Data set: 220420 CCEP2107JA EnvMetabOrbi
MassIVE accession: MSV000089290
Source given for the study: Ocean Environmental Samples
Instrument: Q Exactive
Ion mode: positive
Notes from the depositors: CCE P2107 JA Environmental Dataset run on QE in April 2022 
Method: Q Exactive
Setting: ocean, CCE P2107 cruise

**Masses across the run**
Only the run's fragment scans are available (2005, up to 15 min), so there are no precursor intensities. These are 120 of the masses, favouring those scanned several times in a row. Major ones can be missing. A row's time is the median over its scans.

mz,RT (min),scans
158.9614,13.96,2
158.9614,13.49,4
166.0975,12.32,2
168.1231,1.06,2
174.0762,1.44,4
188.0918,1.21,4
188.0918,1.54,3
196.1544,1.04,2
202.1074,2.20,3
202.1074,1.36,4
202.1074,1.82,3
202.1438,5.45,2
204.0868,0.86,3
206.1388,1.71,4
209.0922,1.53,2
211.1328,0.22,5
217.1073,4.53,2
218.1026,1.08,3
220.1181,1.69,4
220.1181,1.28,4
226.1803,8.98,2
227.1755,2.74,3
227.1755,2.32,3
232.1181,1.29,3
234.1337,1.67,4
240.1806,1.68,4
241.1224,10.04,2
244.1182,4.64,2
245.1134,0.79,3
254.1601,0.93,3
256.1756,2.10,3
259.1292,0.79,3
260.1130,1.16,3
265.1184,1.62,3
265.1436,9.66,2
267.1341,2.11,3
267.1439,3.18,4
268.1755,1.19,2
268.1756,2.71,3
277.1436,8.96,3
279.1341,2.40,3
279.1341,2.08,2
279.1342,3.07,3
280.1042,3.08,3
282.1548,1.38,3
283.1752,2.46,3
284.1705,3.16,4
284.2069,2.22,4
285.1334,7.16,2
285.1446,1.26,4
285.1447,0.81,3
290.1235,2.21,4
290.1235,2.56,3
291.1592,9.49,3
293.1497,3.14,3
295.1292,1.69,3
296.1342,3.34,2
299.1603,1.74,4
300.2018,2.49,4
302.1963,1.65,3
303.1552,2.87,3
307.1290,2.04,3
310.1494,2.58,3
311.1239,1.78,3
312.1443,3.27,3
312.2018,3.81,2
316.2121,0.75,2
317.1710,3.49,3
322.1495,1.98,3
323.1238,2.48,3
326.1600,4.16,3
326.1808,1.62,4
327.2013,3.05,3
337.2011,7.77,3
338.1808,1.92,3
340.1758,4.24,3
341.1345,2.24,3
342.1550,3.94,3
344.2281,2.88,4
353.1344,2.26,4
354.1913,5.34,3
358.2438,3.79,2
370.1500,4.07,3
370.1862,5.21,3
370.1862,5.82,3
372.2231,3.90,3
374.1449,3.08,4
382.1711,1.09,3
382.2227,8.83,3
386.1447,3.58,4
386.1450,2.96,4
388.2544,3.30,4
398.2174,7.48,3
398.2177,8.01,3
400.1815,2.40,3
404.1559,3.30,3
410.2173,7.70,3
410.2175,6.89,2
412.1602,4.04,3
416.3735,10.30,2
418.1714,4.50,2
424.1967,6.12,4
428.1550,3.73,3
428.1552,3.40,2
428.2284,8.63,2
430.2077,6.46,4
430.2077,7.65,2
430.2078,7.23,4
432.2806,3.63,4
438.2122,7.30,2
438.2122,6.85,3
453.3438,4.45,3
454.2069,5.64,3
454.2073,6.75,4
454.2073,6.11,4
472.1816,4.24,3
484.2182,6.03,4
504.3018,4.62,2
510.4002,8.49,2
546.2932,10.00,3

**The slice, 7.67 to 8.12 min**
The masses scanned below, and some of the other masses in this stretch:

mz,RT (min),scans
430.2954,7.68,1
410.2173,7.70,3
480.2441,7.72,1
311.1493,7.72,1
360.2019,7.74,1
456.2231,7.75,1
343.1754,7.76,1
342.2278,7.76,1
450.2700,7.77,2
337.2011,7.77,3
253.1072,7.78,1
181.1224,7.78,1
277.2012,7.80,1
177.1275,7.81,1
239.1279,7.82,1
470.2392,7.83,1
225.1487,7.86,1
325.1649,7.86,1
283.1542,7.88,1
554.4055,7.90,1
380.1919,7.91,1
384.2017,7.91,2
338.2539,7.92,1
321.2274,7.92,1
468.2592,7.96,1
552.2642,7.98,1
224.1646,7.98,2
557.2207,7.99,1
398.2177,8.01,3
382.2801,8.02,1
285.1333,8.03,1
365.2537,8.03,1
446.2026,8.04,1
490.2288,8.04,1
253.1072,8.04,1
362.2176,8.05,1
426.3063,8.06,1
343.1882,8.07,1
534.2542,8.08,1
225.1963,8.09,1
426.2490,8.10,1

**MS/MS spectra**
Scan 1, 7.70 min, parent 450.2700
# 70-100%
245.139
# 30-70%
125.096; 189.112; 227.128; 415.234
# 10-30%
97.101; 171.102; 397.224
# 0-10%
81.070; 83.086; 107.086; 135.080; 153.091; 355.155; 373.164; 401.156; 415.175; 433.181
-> Ion formula probably C21H40NO9+.
Peak formulas, by exact mass: 81.070: C6H9+; 83.086: C6H11+; 97.101: C7H13+; 107.086: C8H11+; 125.096: C8H13O+; 135.080: C9H11O+; 153.091: C9H13O2+; 171.102: C9H15O3+; 189.112: C9H17O4+; 227.128: C12H19O4+; 245.139: C12H21O5+; 415.234: C21H35O8+ (loss of H2O + NH3)

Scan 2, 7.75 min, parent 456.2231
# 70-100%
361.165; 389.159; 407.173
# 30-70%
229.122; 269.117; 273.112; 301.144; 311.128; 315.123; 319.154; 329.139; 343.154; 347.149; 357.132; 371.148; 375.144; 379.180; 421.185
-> Ion C22H34NO9+, likely [M+NH4]+ of C22H30O9; structure open.
Peak formulas, by exact mass: 229.122: C15H17O2+; 311.128: C19H19O4+; 319.154: C18H23O5+ (loss of C4H11NO4); 329.139: C19H21O5+; 343.154: C20H23O5+; 347.149: C19H23O6+; 361.165: C20H25O6+; 371.148: C21H23O6+; 375.144: C20H23O7+; 389.159: C21H25O7+; 421.185: C22H29O8+ (loss of H2O + NH3)

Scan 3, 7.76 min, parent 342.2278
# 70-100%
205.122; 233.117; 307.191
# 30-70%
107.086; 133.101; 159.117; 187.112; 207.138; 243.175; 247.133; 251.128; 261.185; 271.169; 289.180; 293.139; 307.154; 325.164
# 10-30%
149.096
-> Ion C18H32NO5+, likely [M+NH4]+ of C18H28O5; structure open.
Peak formulas, by exact mass: 107.086: C8H11+; 133.101: C10H13+; 149.096: C10H13O+ (loss of C8H19NO4); 159.117: C12H15+; 187.112: C13H15O+; 207.138: C13H19O2+ (loss of C5H13NO3); 243.175: C17H23O+; 247.133: C15H19O3+; 261.185: C17H25O2+; 271.169: C18H23O2+; 289.180: C18H25O3+ (loss of 2 H2O + NH3); 307.191: C18H27O4+ (loss of H2O + NH3)

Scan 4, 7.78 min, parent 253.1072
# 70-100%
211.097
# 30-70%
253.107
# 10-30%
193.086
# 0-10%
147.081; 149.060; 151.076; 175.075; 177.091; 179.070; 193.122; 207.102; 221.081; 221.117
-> The ion is C13H17O5+.
Peak formulas, by exact mass: 175.075: C11H11O2+ (loss of C2H6O3); 177.091: C11H13O2+ (loss of C2H4O3); 193.086: C11H13O3+ (loss of C2H4O2); 211.097: C11H15O4+ (loss of C2H2O); 221.081: C12H13O4+ (loss of CH4O); 253.107: C13H17O5+ (precursor)

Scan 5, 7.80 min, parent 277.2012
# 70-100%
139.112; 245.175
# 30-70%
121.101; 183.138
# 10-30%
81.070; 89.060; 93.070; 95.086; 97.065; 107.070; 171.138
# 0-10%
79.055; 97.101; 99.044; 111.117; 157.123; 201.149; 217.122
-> Ion C14H29O5+, likely [M+H]+ of C14H28O5; structure open.
Peak formulas, by exact mass: 79.055: C6H7+; 81.070: C6H9+; 89.060: C4H9O2+ (loss of C10H20O3); 93.070: C7H9+; 95.086: C7H11+; 97.065: C6H9O+; 97.101: C7H13+ (loss of C7H16O5); 99.044: C5H7O2+; 107.070: C4H11O3+ (loss of C10H18O2); 111.117: C8H15+ (loss of C6H14O5); 121.101: C9H13+; 139.112: C9H15O+; 157.123: C9H17O2+ (loss of C5H12O3); 171.138: C10H19O2+ (loss of C4H10O3); 183.138: C11H19O2+; 201.149: C11H21O3+ (loss of C3H8O2); 245.175: C13H25O4+ (loss of CH4O)

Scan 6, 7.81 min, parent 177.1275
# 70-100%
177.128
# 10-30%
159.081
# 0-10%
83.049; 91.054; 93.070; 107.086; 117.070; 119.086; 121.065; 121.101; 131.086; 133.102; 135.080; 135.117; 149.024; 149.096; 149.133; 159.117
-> The ion is C12H17O+.
Peak formulas, by exact mass: 83.049: C5H7O+ (loss of C7H10); 91.054: C7H7+ (loss of C5H10O); 93.070: C7H9+ (loss of C5H8O); 107.086: C8H11+ (loss of C4H6O); 117.070: C9H9+ (loss of C3H8O); 119.086: C9H11+ (loss of C3H6O); 121.065: C8H9O+ (loss of C4H8); 121.101: C9H13+ (loss of C3H4O); 131.086: C10H11+ (loss of C2H6O); 133.102: C10H13+ (loss of C2H4O); 135.080: C9H11O+ (loss of C3H6); 135.117: C10H15+ (loss of C2H2O); 149.096: C10H13O+ (loss of C2H4); 149.133: C11H17+ (loss of CO); 159.117: C12H15+ (loss of H2O); 177.128: C12H17O+ (precursor)

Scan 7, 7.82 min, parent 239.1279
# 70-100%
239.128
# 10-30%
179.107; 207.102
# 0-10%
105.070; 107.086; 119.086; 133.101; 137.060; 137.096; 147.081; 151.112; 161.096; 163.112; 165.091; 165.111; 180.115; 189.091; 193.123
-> Ion C13H19O4+, likely [M+H]+ of C13H18O4; structure open.
Peak formulas, by exact mass: 105.070: C8H9+ (loss of C5H10O4); 107.086: C8H11+ (loss of C5H8O4); 119.086: C9H11+ (loss of C4H8O4); 133.101: C10H13+ (loss of C3H6O4); 137.060: C8H9O2+ (loss of C5H10O2); 137.096: C9H13O+ (loss of C4H6O3); 147.081: C10H11O+ (loss of C3H8O3); 151.112: C10H15O+ (loss of C3H4O3); 161.096: C11H13O+ (loss of C2H6O3); 163.112: C11H15O+ (loss of C2H4O3); 165.091: C10H13O2+ (loss of C3H6O2); 179.107: C11H15O2+ (loss of C2H4O2); 180.115: C11H16O2+•; 189.091: C12H13O2+; 193.123: C12H17O2+ (loss of CH2O2); 207.102: C12H15O3+ (loss of CH4O); 239.128: C13H19O4+ (precursor)

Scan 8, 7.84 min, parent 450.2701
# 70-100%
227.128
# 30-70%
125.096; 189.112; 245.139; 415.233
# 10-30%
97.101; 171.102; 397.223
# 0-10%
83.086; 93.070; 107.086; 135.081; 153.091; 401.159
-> Ion formula probably C21H40NO9+.
Peak formulas, by exact mass: 83.086: C6H11+; 97.101: C7H13+; 107.086: C8H11+; 125.096: C8H13O+; 135.081: C9H11O+; 153.091: C9H13O2+; 171.102: C9H15O3+; 189.112: C9H17O4+; 227.128: C12H19O4+; 245.139: C12H21O5+; 397.223: C21H33O7+ (loss of 2 H2O + NH3); 415.233: C21H35O8+ (loss of H2O + NH3)

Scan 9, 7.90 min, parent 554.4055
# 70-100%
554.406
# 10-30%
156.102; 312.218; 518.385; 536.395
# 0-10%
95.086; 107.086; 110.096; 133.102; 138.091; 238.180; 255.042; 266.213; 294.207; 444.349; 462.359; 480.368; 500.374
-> Ion C31H56NO7+, likely [M+H]+ of C31H55NO7; structure open.
Peak formulas, by exact mass: 95.086: C7H11+; 107.086: C8H11+; 110.096: C7H12N+; 133.102: C10H13+; 138.091: C8H12NO+; 156.102: C8H14NO2+; 238.180: C14H24NO2+; 266.213: C16H28NO2+; 294.207: C17H28NO3+; 312.218: C17H30NO4+; 444.349: C28H46NO3+; 462.359: C28H48NO4+ (loss of C3H8O3); 480.368: C28H50NO5+ (loss of C3H6O2); 500.374: C31H50NO4+ (loss of 3 H2O); 518.385: C31H52NO5+ (loss of 2 H2O); 536.395: C31H54NO6+ (loss of H2O); 554.406: C31H56NO7+ (precursor)

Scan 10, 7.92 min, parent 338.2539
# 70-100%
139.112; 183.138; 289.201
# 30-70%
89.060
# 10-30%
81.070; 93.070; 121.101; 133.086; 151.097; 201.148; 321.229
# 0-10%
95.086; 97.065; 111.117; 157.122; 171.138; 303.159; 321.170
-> Ion C16H36NO6+, likely [M+NH4]+ of C16H32O6; structure open.
Peak formulas, by exact mass: 81.070: C6H9+; 89.060: C4H9O2+; 93.070: C7H9+; 95.086: C7H11+; 97.065: C6H9O+; 111.117: C8H15+; 121.101: C9H13+; 133.086: C6H13O3+; 139.112: C9H15O+; 151.097: C6H15O4+ (loss of C10H21NO2); 157.122: C9H17O2+; 171.138: C10H19O2+; 183.138: C11H19O2+; 289.201: C15H29O5+

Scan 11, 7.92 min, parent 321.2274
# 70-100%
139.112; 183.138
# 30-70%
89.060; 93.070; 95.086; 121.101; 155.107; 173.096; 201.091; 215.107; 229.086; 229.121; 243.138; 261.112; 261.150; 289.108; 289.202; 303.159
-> Comes out with scan 10, and together they fit one molecule, C16H32O6, as [M+NH4]+ there and [M+H]+ here. So this ion is probably C16H33O6+.

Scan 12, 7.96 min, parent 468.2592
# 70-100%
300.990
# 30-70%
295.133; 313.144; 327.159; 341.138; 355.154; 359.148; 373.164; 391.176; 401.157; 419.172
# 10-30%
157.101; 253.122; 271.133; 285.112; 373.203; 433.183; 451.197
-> Ion formula probably C24H38NO8+. Some main peaks are unassigned, so the spectrum may be mixed.

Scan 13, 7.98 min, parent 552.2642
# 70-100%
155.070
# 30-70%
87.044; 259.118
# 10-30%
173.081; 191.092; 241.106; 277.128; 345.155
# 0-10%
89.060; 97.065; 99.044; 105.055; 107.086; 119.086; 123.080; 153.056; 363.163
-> [M+NH4]+ of C24H38O13, probably CC(O)CC(=O)OC(C)CC(=O)OC(C)CC(=O)OC(C)CC(=O)OC(C)CC(=O)OC(C)CC(=O)O. Likely class: Carboxylic acids and derivatives.
Peak formulas, by exact mass: 87.044: C4H7O2+; 105.055: C4H9O3+; 119.086: C9H11+; 155.070: C8H11O3+; 173.081: C8H13O4+; 191.092: C8H15O5+; 259.118: C12H19O6+; 277.128: C12H21O7+; 345.155: C16H25O8+
Ranked candidates for C24H38O13 [M+NH4]+: CC(O)CC(=O)OC(C)CC(=O)OC(C)CC(=O)OC(C)CC(=O)OC(C)CC(=O)OC(C)CC(=O)O, p=74%; other, p=26%

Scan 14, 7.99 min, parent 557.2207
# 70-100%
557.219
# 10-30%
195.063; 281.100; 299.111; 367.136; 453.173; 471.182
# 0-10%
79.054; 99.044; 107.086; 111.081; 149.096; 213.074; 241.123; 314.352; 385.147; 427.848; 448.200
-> Comes out with scan 13, and together they fit one molecule, C24H38O13, as [M+NH4]+ there and [M+Na]+ here. That would make the ion C24H38NaO13+.
Peak formulas, by exact mass: 79.054: C6H7+; 99.044: C5H7O2+; 107.086: C8H11+; 111.081: C7H11O+; 149.096: C10H13O+; 195.063: C8H12NaO4+; 213.074: C8H14NaO5+; 241.123: C16H17O2+; 281.100: C12H18NaO6+; 299.111: C12H20NaO7+; 367.136: C16H24NaO8+ (loss of C8H14O5); 385.147: C16H26NaO9+ (loss of C8H12O4); 453.173: C20H30NaO10+ (loss of C4H8O3); 557.219: C24H38NaO13+ (precursor)
Ranked candidates for C24H38O13 [M+Na]+: CC(O)CC(=O)OC(C)CC(=O)OC(C)CC(=O)OC(C)CC(=O)OC(C)CC(=O)OC(C)CC(=O)O, p=53%; other, p=47%

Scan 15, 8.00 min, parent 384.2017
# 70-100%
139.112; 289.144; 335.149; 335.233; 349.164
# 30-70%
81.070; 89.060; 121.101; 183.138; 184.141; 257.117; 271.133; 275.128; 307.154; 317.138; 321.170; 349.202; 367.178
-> Ion formula probably C19H30NO7+.
Peak formulas, by exact mass: 81.070: C6H9+; 89.060: C4H9O2+; 121.101: C9H13+; 139.112: C9H15O+; 183.138: C11H19O2+; 257.117: C16H17O3+; 271.133: C17H19O3+; 275.128: C16H19O4+; 289.144: C17H21O4+; 307.154: C17H23O5+ (loss of C2H7NO2); 317.138: C18H21O5+; 321.170: C18H25O5+ (loss of CH5NO2); 335.149: C18H23O6+; 349.164: C19H25O6+ (loss of H2O + NH3)

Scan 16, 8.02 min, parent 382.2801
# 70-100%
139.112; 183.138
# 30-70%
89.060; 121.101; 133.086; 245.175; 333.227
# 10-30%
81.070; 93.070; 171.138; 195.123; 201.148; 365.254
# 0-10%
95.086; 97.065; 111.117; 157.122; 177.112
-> Ion C18H40NO7+, likely [M+NH4]+ of C18H36O7; structure open.
Peak formulas, by exact mass: 81.070: C6H9+; 89.060: C4H9O2+; 93.070: C7H9+; 95.086: C7H11+; 97.065: C6H9O+; 111.117: C8H15+; 121.101: C9H13+; 133.086: C6H13O3+; 139.112: C9H15O+; 157.122: C9H17O2+; 171.138: C10H19O2+; 177.112: C8H17O4+; 183.138: C11H19O2+; 195.123: C8H19O5+ (loss of C10H21NO2); 201.148: C11H21O3+; 333.227: C17H33O6+; 365.254: C18H37O7+ (loss of NH3)

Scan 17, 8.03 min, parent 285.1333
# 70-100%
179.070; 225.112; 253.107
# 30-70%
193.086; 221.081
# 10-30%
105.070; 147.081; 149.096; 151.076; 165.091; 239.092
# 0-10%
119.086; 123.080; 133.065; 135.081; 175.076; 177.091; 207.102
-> The ion is C14H21O6+.
Peak formulas, by exact mass: 105.070: C8H9+ (loss of C6H12O6); 119.086: C9H11+ (loss of C5H10O6); 123.080: C8H11O+ (loss of C6H10O5); 133.065: C9H9O+ (loss of C5H12O5); 135.081: C9H11O+ (loss of C5H10O5); 147.081: C10H11O+ (loss of C4H10O5); 149.096: C10H13O+ (loss of C4H8O5); 151.076: C9H11O2+ (loss of C5H10O4); 165.091: C10H13O2+ (loss of C4H8O4); 175.076: C11H11O2+; 179.070: C10H11O3+ (loss of C4H10O3); 193.086: C11H13O3+ (loss of C3H8O3); 207.102: C12H15O3+ (loss of C2H6O3); 221.081: C12H13O4+; 225.112: C12H17O4+ (loss of C2H4O2); 239.092: C12H15O5+ (loss of C2H6O); 253.107: C13H17O5+ (loss of CH4O)

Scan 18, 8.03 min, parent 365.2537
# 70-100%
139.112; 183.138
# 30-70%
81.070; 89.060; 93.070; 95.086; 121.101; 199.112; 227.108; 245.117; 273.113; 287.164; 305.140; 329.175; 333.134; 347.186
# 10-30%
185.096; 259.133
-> Comes out with scan 16, and together they fit one molecule, C18H36O7, as [M+NH4]+ there and [M+H]+ here. So this ion is probably C18H37O7+.
Peak formulas, by exact mass: 81.070: C6H9+; 89.060: C4H9O2+; 93.070: C7H9+; 95.086: C7H11+; 121.101: C9H13+; 139.112: C9H15O+; 183.138: C11H19O2+; 185.096: C13H13O+; 199.112: C14H15O+

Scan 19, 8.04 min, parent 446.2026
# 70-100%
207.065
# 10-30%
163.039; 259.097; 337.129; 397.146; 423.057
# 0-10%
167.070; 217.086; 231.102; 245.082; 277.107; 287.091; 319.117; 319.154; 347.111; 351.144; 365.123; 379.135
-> Ion formula probably C20H32NO10+.
Peak formulas, by exact mass: 163.039: C9H7O3+; 167.070: C9H11O3+; 207.065: C11H11O4+; 217.086: C13H13O3+; 231.102: C14H15O3+; 245.082: C14H13O4+; 319.117: C17H19O6+; 319.154: C18H23O5+; 337.129: C17H21O7+; 351.144: C18H23O7+; 365.123: C18H21O8+

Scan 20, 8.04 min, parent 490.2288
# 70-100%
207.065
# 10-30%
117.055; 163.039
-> C22H36NO11+ fits the precursor's mass; [M+NH4]+ of C22H32O11. Structure not assigned.
Peak formulas, by exact mass: 117.055: C5H9O3+; 163.039: C9H7O3+; 207.065: C11H11O4+

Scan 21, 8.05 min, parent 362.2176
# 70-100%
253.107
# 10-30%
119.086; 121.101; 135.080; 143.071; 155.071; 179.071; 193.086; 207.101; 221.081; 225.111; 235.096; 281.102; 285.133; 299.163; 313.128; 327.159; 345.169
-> Ion formula probably C17H32NO7+. The call may need more than this one scan. Some main peaks are unassigned, so the spectrum may be mixed.

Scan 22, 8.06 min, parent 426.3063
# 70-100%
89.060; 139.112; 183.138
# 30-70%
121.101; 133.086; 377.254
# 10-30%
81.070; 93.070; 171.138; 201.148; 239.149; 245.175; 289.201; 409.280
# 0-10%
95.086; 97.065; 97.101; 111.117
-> Ion C20H44NO8+, likely [M+NH4]+ of C20H40O8; structure open.
Peak formulas, by exact mass: 81.070: C6H9+; 89.060: C4H9O2+; 93.070: C7H9+; 95.086: C7H11+; 97.065: C6H9O+; 97.101: C7H13+; 111.117: C8H15+; 121.101: C9H13+; 133.086: C6H13O3+; 139.112: C9H15O+; 171.138: C10H19O2+; 183.138: C11H19O2+; 201.148: C11H21O3+; 239.149: C10H23O6+ (loss of C10H21NO2); 377.254: C19H37O7+; 409.280: C20H41O8+ (loss of NH3)
Ranked candidates for C20H40O8 [M+NH4]+: COC(=O)CCCCCCCCOCCOCCOCCOCCOCCO (in silico), p=13%; other, p=87%

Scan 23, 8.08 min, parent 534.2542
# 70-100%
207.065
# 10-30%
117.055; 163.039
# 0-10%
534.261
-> Candidate ion formulas, none certain: C24H40NO12+, score 0.84. The first would be C24H36O12 as [M+NH4]+. Under C24H40NO12+: fragments: 207.065 C11H11O4+, 163.039 C9H7O3+, 117.055 C5H9O3+.

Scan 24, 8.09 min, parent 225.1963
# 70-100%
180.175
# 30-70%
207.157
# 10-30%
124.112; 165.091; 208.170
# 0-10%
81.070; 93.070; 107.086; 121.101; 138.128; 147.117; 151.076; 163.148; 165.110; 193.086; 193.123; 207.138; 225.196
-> The ion is C13H25N2O+.
Peak formulas, by exact mass: 81.070: C6H9+ (loss of C7H16N2O); 93.070: C7H9+ (loss of C6H16N2O); 107.086: C8H11+ (loss of C5H14N2O); 121.101: C9H13+ (loss of C4H12N2O); 124.112: C8H14N+ (loss of C5H11NO); 138.128: C9H16N+ (loss of C4H9NO); 147.117: C11H15+; 163.148: C12H19+ (loss of CH6N2O); 180.175: C12H22N+ (loss of CH3NO); 208.170: C13H22NO+ (loss of NH3); 225.196: C13H25N2O+ (precursor)

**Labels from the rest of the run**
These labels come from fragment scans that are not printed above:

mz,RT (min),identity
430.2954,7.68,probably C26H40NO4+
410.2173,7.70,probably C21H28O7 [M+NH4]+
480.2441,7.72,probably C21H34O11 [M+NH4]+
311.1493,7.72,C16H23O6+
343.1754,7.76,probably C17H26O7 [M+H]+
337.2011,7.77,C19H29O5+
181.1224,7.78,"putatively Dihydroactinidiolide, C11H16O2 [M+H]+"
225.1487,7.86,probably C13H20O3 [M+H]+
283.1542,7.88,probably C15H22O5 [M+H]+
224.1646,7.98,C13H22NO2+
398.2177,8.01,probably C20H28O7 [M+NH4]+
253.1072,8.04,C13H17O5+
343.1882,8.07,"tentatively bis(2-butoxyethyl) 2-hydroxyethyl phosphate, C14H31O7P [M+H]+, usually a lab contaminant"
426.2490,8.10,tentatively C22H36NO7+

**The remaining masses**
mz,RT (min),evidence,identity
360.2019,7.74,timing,probably [M+NH4]+ of the molecule that gives 343.1754 (C17H26O7)
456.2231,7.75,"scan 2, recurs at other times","probably C22H30O9 [M+NH4]+ (perhaps background, or a peak's tail)"
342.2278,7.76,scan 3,probably C18H28O5 [M+NH4]+
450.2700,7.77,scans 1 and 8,tentatively C21H40NO9+
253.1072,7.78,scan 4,C13H17O5+
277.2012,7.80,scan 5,probably C14H28O5 [M+H]+
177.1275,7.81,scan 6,C12H17O+
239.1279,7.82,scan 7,probably C13H18O4 [M+H]+
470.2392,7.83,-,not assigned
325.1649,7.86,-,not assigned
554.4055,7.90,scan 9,probably C31H55NO7 [M+H]+
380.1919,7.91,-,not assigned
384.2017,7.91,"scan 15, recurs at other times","tentatively C19H30NO7+ (perhaps background, or a peak's tail)"
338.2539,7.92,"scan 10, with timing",probably [M+NH4]+ of the molecule that gives 321.2274 (C16H32O6)
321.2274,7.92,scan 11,probably C16H32O6 [M+H]+
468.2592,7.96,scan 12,tentatively C24H38NO8+ (the spectrum may be mixed)
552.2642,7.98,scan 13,"likely CC(O)CC(=O)OC(C)CC(=O)OC(C)CC(=O)OC(C)CC(=O)OC(C)CC(=O)OC(C)CC(=O)O, C24H38O13 [M+NH4]+, usually a lab contaminant"
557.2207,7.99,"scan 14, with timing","probably [M+Na]+ of the molecule that gives 552.2642 (C24H38O13), usually a lab contaminant"
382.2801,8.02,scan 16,"probably C18H36O7 [M+NH4]+, in a PEG-type series, so probably a contaminant"
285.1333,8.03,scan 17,C14H21O6+
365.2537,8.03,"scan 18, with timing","probably [M+H]+ of the molecule that gives 382.2801 (C18H36O7), in a PEG-type series, so probably a contaminant"
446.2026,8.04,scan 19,tentatively C20H32NO10+
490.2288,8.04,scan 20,probably C22H32O11 [M+NH4]+
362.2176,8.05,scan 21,tentatively C17H32NO7+ (the spectrum may be mixed)
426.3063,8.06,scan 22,"probably C20H40O8 [M+NH4]+, in a PEG-type series, so probably a contaminant"
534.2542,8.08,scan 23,not assigned
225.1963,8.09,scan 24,C13H25N2O+

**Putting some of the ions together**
- At 7.76 min, 2 masses probably come from one molecule, C17H26O7: 343.1754 [M+H]+ and 360.2019 [M+NH4]+.
- At 7.92 min, 2 masses probably come from one molecule, C16H32O6: 321.2274 [M+H]+ and 338.2539 [M+NH4]+.
- At 7.98 min, 2 masses probably come from one molecule, likely CC(O)CC(=O)OC(C)CC(=O)OC(C)CC(=O)OC(C)CC(=O)OC(C)CC(=O)OC(C)CC(=O)O (C24H38O13), usually a lab contaminant: 552.2642 [M+NH4]+ and 557.2207 [M+Na]+.
- At 8.02 min, 2 masses probably come from one molecule, C18H36O7, in a PEG-type series, so probably a contaminant: 382.2801 [M+NH4]+ and 365.2537 [M+H]+.